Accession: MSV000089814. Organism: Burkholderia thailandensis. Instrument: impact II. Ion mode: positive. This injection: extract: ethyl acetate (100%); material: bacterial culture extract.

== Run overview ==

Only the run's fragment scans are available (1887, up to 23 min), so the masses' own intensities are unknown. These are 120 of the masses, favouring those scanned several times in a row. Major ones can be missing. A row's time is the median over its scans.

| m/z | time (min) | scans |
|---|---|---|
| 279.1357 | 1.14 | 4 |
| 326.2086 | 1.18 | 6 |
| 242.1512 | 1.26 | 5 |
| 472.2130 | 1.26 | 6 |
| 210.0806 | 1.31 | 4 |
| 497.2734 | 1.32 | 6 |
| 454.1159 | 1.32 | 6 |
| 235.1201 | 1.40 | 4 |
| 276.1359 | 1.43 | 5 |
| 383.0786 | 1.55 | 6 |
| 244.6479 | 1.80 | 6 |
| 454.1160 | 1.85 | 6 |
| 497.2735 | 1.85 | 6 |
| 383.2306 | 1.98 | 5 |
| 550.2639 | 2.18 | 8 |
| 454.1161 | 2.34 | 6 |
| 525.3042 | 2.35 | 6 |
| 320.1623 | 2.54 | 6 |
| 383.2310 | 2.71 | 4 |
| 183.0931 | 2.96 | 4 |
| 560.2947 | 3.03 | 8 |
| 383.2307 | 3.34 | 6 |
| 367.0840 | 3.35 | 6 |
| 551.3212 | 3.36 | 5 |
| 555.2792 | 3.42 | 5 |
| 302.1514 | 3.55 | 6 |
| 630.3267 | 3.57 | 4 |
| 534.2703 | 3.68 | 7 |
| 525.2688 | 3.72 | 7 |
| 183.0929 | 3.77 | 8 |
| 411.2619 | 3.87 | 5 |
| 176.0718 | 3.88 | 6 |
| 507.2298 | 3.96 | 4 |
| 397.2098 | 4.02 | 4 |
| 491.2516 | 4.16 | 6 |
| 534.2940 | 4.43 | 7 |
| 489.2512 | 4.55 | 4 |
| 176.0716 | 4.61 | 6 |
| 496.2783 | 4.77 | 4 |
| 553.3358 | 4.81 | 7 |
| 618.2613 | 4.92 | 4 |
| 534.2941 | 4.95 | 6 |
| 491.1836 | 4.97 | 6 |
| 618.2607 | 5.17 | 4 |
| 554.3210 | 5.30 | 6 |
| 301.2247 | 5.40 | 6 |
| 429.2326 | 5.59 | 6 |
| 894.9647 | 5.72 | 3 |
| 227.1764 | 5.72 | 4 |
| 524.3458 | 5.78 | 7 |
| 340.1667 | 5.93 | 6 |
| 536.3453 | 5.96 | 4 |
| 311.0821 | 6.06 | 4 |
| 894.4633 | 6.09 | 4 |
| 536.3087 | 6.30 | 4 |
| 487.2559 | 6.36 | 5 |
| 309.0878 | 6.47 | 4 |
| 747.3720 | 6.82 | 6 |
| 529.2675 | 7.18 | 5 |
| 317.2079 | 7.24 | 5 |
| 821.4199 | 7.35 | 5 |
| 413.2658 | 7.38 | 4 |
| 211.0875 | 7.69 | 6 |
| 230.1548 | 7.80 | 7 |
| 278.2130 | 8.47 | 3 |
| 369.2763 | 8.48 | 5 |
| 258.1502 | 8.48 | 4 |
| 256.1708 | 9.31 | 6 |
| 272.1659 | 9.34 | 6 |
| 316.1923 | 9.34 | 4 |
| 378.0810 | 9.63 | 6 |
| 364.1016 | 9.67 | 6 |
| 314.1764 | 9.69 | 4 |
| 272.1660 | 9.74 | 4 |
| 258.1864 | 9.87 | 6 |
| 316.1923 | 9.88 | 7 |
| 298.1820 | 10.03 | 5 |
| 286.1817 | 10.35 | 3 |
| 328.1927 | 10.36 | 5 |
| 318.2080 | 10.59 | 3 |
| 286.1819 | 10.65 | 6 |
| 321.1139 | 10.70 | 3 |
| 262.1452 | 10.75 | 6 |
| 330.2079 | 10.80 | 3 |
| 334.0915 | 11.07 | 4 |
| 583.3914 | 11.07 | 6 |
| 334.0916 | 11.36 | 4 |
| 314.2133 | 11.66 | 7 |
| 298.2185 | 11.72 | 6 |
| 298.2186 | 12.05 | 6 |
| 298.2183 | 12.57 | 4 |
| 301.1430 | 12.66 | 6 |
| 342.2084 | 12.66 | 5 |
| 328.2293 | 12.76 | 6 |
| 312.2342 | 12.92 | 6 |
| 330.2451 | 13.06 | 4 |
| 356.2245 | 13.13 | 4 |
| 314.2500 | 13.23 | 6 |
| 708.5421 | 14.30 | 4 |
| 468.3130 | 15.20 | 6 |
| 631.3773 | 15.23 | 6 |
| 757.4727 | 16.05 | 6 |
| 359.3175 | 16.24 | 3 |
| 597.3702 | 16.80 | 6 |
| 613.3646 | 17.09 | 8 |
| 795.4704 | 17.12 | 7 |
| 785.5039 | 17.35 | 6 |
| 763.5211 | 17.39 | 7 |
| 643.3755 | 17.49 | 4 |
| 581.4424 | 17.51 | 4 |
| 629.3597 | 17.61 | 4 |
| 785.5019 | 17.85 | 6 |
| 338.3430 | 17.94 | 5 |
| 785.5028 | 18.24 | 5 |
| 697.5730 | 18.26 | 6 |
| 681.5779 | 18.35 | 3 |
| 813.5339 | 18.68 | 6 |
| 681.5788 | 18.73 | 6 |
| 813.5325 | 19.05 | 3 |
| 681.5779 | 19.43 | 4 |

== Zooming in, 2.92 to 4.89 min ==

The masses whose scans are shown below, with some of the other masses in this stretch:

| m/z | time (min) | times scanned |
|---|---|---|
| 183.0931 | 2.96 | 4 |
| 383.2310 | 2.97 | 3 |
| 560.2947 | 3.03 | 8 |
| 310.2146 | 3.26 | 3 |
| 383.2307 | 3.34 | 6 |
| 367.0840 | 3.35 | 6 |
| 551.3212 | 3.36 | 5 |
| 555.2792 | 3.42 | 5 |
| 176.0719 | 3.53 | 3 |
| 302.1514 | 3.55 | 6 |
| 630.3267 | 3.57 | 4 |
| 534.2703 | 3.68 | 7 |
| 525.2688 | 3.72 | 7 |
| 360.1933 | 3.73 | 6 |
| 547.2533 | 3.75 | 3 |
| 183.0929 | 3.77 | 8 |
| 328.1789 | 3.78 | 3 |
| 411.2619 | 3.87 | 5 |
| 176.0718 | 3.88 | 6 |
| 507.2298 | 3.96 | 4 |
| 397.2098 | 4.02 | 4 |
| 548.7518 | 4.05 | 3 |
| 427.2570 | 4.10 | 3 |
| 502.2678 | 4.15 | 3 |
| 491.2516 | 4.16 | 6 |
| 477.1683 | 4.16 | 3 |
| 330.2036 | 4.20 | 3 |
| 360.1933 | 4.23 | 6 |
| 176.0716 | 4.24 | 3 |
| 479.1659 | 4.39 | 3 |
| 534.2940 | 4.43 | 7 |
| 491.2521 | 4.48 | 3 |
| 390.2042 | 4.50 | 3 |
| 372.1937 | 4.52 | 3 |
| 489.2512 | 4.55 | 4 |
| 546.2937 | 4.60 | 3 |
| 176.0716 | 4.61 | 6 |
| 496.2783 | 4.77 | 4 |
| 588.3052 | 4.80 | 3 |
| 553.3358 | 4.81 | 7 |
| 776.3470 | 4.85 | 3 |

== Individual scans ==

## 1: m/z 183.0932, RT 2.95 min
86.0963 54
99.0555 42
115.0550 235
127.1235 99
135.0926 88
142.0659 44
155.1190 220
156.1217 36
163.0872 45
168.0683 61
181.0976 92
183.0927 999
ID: Fragment formulas: 142.0659 C10H8N+, 115.0550 C9H7+. [M+H]+ of C12H10N2, probably Harman, Cc1nccc2c1[nH]c1ccccc12.

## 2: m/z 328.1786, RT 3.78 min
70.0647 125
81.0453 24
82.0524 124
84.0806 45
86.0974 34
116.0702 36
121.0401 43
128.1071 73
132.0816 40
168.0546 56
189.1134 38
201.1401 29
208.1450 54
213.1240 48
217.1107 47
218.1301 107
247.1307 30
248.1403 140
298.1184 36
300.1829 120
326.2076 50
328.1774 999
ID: Mass differences fit CO to 300.1829. By mass alone: 132.0816 C9H10N+, 128.1071 C7H14NO+, 116.0702 C5H10NO2+, 84.0806 C5H10N+, 70.0647 C4H8N+. Commonly read as 84.0806 (lysine or pipecolate immonium), 70.0647 (proline immonium), though other structures fit. Ranked ion formulas (unconfirmed): C17H22N5O2+, score 0.34.

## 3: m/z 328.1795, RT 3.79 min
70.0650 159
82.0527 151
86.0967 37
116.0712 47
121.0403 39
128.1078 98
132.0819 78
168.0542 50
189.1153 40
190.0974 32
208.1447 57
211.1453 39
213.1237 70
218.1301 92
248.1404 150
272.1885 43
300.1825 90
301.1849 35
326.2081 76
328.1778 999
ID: By mass alone: 128.1078 C7H14NO+, 116.0712 C5H10NO2+, 86.0967 C5H12N+, 70.0650 C4H8N+. Commonly read as 86.0967 (leucine or isoleucine immonium), 70.0650 (proline immonium), though other structures fit.

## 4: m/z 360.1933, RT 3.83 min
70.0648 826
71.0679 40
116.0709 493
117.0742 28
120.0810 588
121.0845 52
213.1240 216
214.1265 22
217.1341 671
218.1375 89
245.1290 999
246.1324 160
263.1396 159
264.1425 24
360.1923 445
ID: Peaks explained: 245.1290 C14H17N2O2+, 217.1341 C13H17N2O+, 120.0810 C8H10N+, 70.0648 C4H8N+. Likely Phe-Pro-Pro, NC(Cc1ccccc1)C(=O)N1CCCC1C(=O)N1CCCC1C(=O)O or a close isomer (C19H25N3O4, [M+H]+). Confidence 0.75.

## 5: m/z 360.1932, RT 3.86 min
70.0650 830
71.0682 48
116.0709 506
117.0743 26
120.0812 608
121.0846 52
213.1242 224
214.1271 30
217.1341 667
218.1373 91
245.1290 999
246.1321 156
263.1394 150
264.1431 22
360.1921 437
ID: Assigned product ions: 245.1290 C14H17N2O2+, 217.1341 C13H17N2O+, 120.0812 C8H10N+, 70.0650 C4H8N+. Likely Phe-Pro-Pro, NC(Cc1ccccc1)C(=O)N1CCCC1C(=O)N1CCCC1C(=O)O or a close isomer (C19H25N3O4, [M+H]+). Confidence 0.75. Class: Polypeptides.

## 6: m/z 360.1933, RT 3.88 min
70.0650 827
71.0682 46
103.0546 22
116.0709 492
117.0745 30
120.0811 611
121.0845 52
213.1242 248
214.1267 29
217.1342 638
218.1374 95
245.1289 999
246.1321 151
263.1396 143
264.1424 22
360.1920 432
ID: Assigned ions: 245.1289 C14H17N2O2+, 217.1342 C13H17N2O+, 70.0650 C4H8N+. Likely Phe-Pro-Pro, NC(Cc1ccccc1)C(=O)N1CCCC1C(=O)N1CCCC1C(=O)O or a close isomer (C19H25N3O4, [M+H]+). Confidence 0.75. Class: Polypeptides.

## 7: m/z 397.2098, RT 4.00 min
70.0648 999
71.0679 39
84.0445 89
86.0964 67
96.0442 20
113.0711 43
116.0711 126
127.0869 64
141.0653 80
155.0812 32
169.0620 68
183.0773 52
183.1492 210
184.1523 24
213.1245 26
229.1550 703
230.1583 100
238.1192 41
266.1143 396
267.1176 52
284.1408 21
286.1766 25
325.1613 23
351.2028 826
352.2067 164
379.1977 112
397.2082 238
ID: Mass differences fit H2O to 379.1977, CH2O2 to 351.2028. Peaks explained: 351.2028 C17H27N4O4+, 229.1550 C11H21N2O3+, 70.0648 C4H8N+. C18H29N4O6+; most likely C18H28N4O6 as [M+H]+. No structure assigned. Confidence 0.88.
Ranked candidates for C18H28N4O6 [M+H]+:
CCC(C)C(NC(=O)C1CCCN1C(=O)CNC(=O)C1CCC(=O)N1)C(=O)O (in silico), p=0.11
CC(C)CC(NC(=O)C1CCCN1C(=O)CNC(=O)C1CCC(=O)N1)C(=O)O (in silico), p=0.03
none of these, p=0.86

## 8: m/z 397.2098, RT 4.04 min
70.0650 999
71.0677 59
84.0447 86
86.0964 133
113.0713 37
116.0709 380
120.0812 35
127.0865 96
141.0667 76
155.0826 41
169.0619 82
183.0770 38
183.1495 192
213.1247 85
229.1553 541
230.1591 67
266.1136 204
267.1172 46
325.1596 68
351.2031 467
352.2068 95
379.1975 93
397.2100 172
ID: Mass differences fit CH2O2 to 351.2031. Assigned product ions: 351.2031 C17H27N4O4+, 229.1553 C11H21N2O3+, 116.0709 C5H10NO2+, 70.0650 C4H8N+. C18H29N4O6+; most likely C18H28N4O6 as [M+H]+. No structure assigned. Confidence 0.87.
Ranked candidates for C18H28N4O6 [M+H]+:
CCC(C)C(NC(=O)C1CCCN1C(=O)CNC(=O)C1CCC(=O)N1)C(=O)O (in silico), p=0.11
CC(C)CC(NC(=O)C1CCCN1C(=O)CNC(=O)C1CCC(=O)N1)C(=O)O (in silico), p=0.03
none of these, p=0.86

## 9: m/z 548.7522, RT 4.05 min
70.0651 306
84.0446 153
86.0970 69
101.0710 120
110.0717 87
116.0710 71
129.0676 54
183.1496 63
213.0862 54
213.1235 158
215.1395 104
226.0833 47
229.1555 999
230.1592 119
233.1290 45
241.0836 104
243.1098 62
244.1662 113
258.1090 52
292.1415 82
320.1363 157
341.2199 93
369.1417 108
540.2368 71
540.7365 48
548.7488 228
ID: By mass alone: 116.0710 C5H10NO2+, 110.0717 C5H8N3+, 101.0710 C4H9N2O+, 84.0446 C4H6NO+, 70.0651 C4H8N+. Commonly read as 84.0446 (glutamate or glutamine fragment), 70.0651 (proline immonium), though other structures fit.

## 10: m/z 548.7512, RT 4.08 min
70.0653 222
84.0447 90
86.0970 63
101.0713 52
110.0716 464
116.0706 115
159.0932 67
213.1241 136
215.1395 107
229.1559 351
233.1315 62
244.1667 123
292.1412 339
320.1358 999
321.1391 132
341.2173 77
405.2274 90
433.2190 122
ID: By mass alone: 116.0706 C5H10NO2+, 110.0716 C5H8N3+, 86.0970 C5H12N+, 84.0447 C4H6NO+, 70.0653 C4H8N+. Commonly read as 110.0716 (histidine immonium), 70.0653 (proline immonium), though other structures fit.

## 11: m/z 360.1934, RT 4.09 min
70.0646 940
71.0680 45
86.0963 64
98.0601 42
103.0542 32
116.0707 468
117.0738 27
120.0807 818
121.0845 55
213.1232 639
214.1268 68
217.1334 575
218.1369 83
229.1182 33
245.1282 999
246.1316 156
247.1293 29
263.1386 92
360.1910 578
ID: Fragments: 245.1282 C14H17N2O2+, 70.0646 C4H8N+. Likely Phe-Pro-Pro, NC(Cc1ccccc1)C(=O)N1CCCC1C(=O)N1CCCC1C(=O)O or a close isomer (C19H25N3O4, [M+H]+). Confidence 0.75. Class: Polypeptides.

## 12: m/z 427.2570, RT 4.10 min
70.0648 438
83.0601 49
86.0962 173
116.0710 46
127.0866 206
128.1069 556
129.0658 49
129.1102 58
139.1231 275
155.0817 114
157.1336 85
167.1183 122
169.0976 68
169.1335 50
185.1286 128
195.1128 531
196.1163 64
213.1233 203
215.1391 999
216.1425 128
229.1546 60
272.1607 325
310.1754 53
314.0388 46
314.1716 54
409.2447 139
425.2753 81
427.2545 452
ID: Mass differences fit H2O to 409.2447. Peaks explained: 215.1391 C10H19N2O3+, 128.1069 C7H14NO+. C20H35N4O6+; most likely C20H34N4O6 as [M+H]+. No structure assigned. Confidence 0.87. Class: Polypeptides.
Ranked candidates for C20H34N4O6 [M+H]+:
CC(=O)NC(CC(C)C)C(=O)NCC(=O)N1CCCC1C(=O)NC(C(=O)O)C(C)C (in silico), p=0.12
none of these, p=0.88

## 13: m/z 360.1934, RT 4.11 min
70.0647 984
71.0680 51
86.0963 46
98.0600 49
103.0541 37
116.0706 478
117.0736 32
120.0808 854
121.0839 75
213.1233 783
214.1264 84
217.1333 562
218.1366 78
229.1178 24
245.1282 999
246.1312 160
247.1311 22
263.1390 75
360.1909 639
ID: Peaks explained: 245.1282 C14H17N2O2+, 120.0808 C8H10N+, 70.0647 C4H8N+. Likely Phe-Pro-Pro, NC(Cc1ccccc1)C(=O)N1CCCC1C(=O)N1CCCC1C(=O)O or a close isomer (C19H25N3O4, [M+H]+). Confidence 0.75. Class: Polypeptides.

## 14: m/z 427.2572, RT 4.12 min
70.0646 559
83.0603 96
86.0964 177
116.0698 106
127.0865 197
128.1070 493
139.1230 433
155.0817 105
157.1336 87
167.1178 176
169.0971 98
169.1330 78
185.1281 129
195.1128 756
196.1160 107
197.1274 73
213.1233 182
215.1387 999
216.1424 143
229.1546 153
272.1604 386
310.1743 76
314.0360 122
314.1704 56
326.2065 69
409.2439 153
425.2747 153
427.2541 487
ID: C20H35N4O6+; most likely C20H34N4O6 as [M+H]+. No structure assigned. Confidence 0.86.
Ranked candidates for C20H34N4O6 [M+H]+:
CC(=O)NC(CC(C)C)C(=O)NCC(=O)N1CCCC1C(=O)NC(C(=O)O)C(C)C (in silico), p=0.12
none of these, p=0.88

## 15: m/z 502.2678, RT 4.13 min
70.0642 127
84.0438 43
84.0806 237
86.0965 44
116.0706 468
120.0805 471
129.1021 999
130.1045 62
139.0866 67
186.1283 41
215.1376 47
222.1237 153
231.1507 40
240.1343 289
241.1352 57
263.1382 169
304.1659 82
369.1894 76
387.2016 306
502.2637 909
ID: By mass alone: 139.0866 C7H11N2O+, 120.0805 C8H10N+, 116.0706 C5H10NO2+, 84.0806 C5H10N+. Commonly read as 120.0805 (phenylalanine immonium), 84.0806 (lysine or pipecolate immonium), though other structures fit.

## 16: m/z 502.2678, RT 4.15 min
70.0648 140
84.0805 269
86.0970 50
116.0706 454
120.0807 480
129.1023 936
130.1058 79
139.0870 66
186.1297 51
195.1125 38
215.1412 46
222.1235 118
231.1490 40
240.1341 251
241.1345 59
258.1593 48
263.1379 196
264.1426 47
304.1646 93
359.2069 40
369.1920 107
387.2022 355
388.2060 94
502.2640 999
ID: By mass alone: 129.1023 C6H13N2O+, 120.0807 C8H10N+, 116.0706 C5H10NO2+, 84.0805 C5H10N+, 70.0648 C4H8N+. Commonly read as 120.0807 (phenylalanine immonium), 84.0805 (lysine or pipecolate immonium), 70.0648 (proline immonium), though other structures fit.

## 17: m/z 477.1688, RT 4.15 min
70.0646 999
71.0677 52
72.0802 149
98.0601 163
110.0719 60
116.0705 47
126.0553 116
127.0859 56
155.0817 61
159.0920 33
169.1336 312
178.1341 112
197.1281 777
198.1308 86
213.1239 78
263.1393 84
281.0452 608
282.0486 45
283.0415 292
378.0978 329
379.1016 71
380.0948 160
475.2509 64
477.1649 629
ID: By mass alone: 155.0817 C7H11N2O2+, 126.0553 C6H8NO2+, 98.0601 C5H8NO+.

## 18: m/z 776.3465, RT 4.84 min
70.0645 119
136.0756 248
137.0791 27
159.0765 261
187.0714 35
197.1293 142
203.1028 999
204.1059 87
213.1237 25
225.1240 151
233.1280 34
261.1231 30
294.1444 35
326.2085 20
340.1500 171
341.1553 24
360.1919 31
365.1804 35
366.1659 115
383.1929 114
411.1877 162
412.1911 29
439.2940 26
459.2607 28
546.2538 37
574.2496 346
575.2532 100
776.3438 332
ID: Fragment formulas: 203.1028 C8H15N2O4+, 159.0765 C6H11N2O3+, 136.0756 C8H10NO+. C35H50N7O13+; most likely C35H49N7O13 as [M+H]+. No structure assigned. Confidence 0.88. Class: Polypeptides.
Ranked candidates for C35H49N7O13 [M+H]+:
CC(C)CC(NC(=O)C1CCC(=O)N1)C(=O)NC(CC(=O)O)C(=O)NC(C)C(=O)NC(Cc1ccc(O)cc1)C(=O)N1CCCC1C(=O)NC(CO)C(=O)O (in silico), p=0.13
CCC(C)C(NC(=O)C1CCC(=O)N1)C(=O)NC(CC(=O)O)C(=O)NC(C)C(=O)NC(Cc1ccc(O)cc1)C(=O)N1CCCC1C(=O)NC(CO)C(=O)O (in silico), p=0.05
none of these, p=0.82

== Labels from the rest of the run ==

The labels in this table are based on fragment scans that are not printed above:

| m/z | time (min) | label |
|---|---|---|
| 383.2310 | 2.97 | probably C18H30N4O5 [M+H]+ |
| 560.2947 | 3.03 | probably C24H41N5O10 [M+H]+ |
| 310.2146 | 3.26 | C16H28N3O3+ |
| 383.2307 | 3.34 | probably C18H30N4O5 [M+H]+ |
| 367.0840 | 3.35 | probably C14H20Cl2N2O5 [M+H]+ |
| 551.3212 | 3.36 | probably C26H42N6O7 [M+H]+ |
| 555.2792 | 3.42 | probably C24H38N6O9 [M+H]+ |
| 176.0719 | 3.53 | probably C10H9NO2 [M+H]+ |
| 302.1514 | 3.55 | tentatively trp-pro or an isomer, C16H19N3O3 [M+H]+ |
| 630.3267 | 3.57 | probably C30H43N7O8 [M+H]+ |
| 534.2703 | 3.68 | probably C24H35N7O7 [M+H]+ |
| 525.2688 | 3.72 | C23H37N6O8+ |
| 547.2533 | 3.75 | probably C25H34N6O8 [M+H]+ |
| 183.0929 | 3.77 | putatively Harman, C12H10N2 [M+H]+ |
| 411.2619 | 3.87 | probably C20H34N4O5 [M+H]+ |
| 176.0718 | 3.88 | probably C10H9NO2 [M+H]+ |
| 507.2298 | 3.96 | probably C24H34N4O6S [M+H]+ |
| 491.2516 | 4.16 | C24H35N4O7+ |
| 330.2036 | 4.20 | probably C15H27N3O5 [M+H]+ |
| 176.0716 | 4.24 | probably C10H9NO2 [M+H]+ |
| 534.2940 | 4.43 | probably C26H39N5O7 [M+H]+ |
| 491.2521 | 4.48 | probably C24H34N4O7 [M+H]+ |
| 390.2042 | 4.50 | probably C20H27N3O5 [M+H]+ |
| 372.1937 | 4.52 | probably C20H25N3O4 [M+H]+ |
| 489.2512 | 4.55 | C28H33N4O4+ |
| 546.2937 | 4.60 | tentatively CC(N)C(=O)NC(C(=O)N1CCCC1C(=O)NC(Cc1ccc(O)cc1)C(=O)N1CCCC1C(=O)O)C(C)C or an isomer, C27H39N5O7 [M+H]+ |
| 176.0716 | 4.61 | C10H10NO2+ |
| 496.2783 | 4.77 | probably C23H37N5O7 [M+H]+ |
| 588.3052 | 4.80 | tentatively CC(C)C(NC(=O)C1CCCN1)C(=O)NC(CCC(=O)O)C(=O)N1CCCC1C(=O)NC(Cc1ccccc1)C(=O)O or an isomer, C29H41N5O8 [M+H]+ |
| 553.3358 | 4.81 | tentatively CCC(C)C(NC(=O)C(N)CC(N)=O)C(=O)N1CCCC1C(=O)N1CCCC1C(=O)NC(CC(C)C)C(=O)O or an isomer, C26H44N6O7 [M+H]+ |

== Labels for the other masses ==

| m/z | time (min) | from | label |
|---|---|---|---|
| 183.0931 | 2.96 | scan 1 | likely Harman, C12H10N2 [M+H]+ |
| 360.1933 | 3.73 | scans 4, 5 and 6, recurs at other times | likely Phe-Pro-Pro or an isomer, C19H25N3O4 [M+H]+ (perhaps background, or a peak's tail) |
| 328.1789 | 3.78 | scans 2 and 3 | not assigned |
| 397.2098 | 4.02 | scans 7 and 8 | probably C18H28N4O6 [M+H]+ |
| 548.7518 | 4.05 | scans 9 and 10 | not assigned |
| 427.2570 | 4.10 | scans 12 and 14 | probably C20H34N4O6 [M+H]+ |
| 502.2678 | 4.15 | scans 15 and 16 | not assigned |
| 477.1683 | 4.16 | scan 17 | not assigned |
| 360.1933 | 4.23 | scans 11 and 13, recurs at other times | likely Phe-Pro-Pro or an isomer, C19H25N3O4 [M+H]+ (perhaps background, or a peak's tail) |
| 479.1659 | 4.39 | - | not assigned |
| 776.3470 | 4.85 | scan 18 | probably C35H49N7O13 [M+H]+ |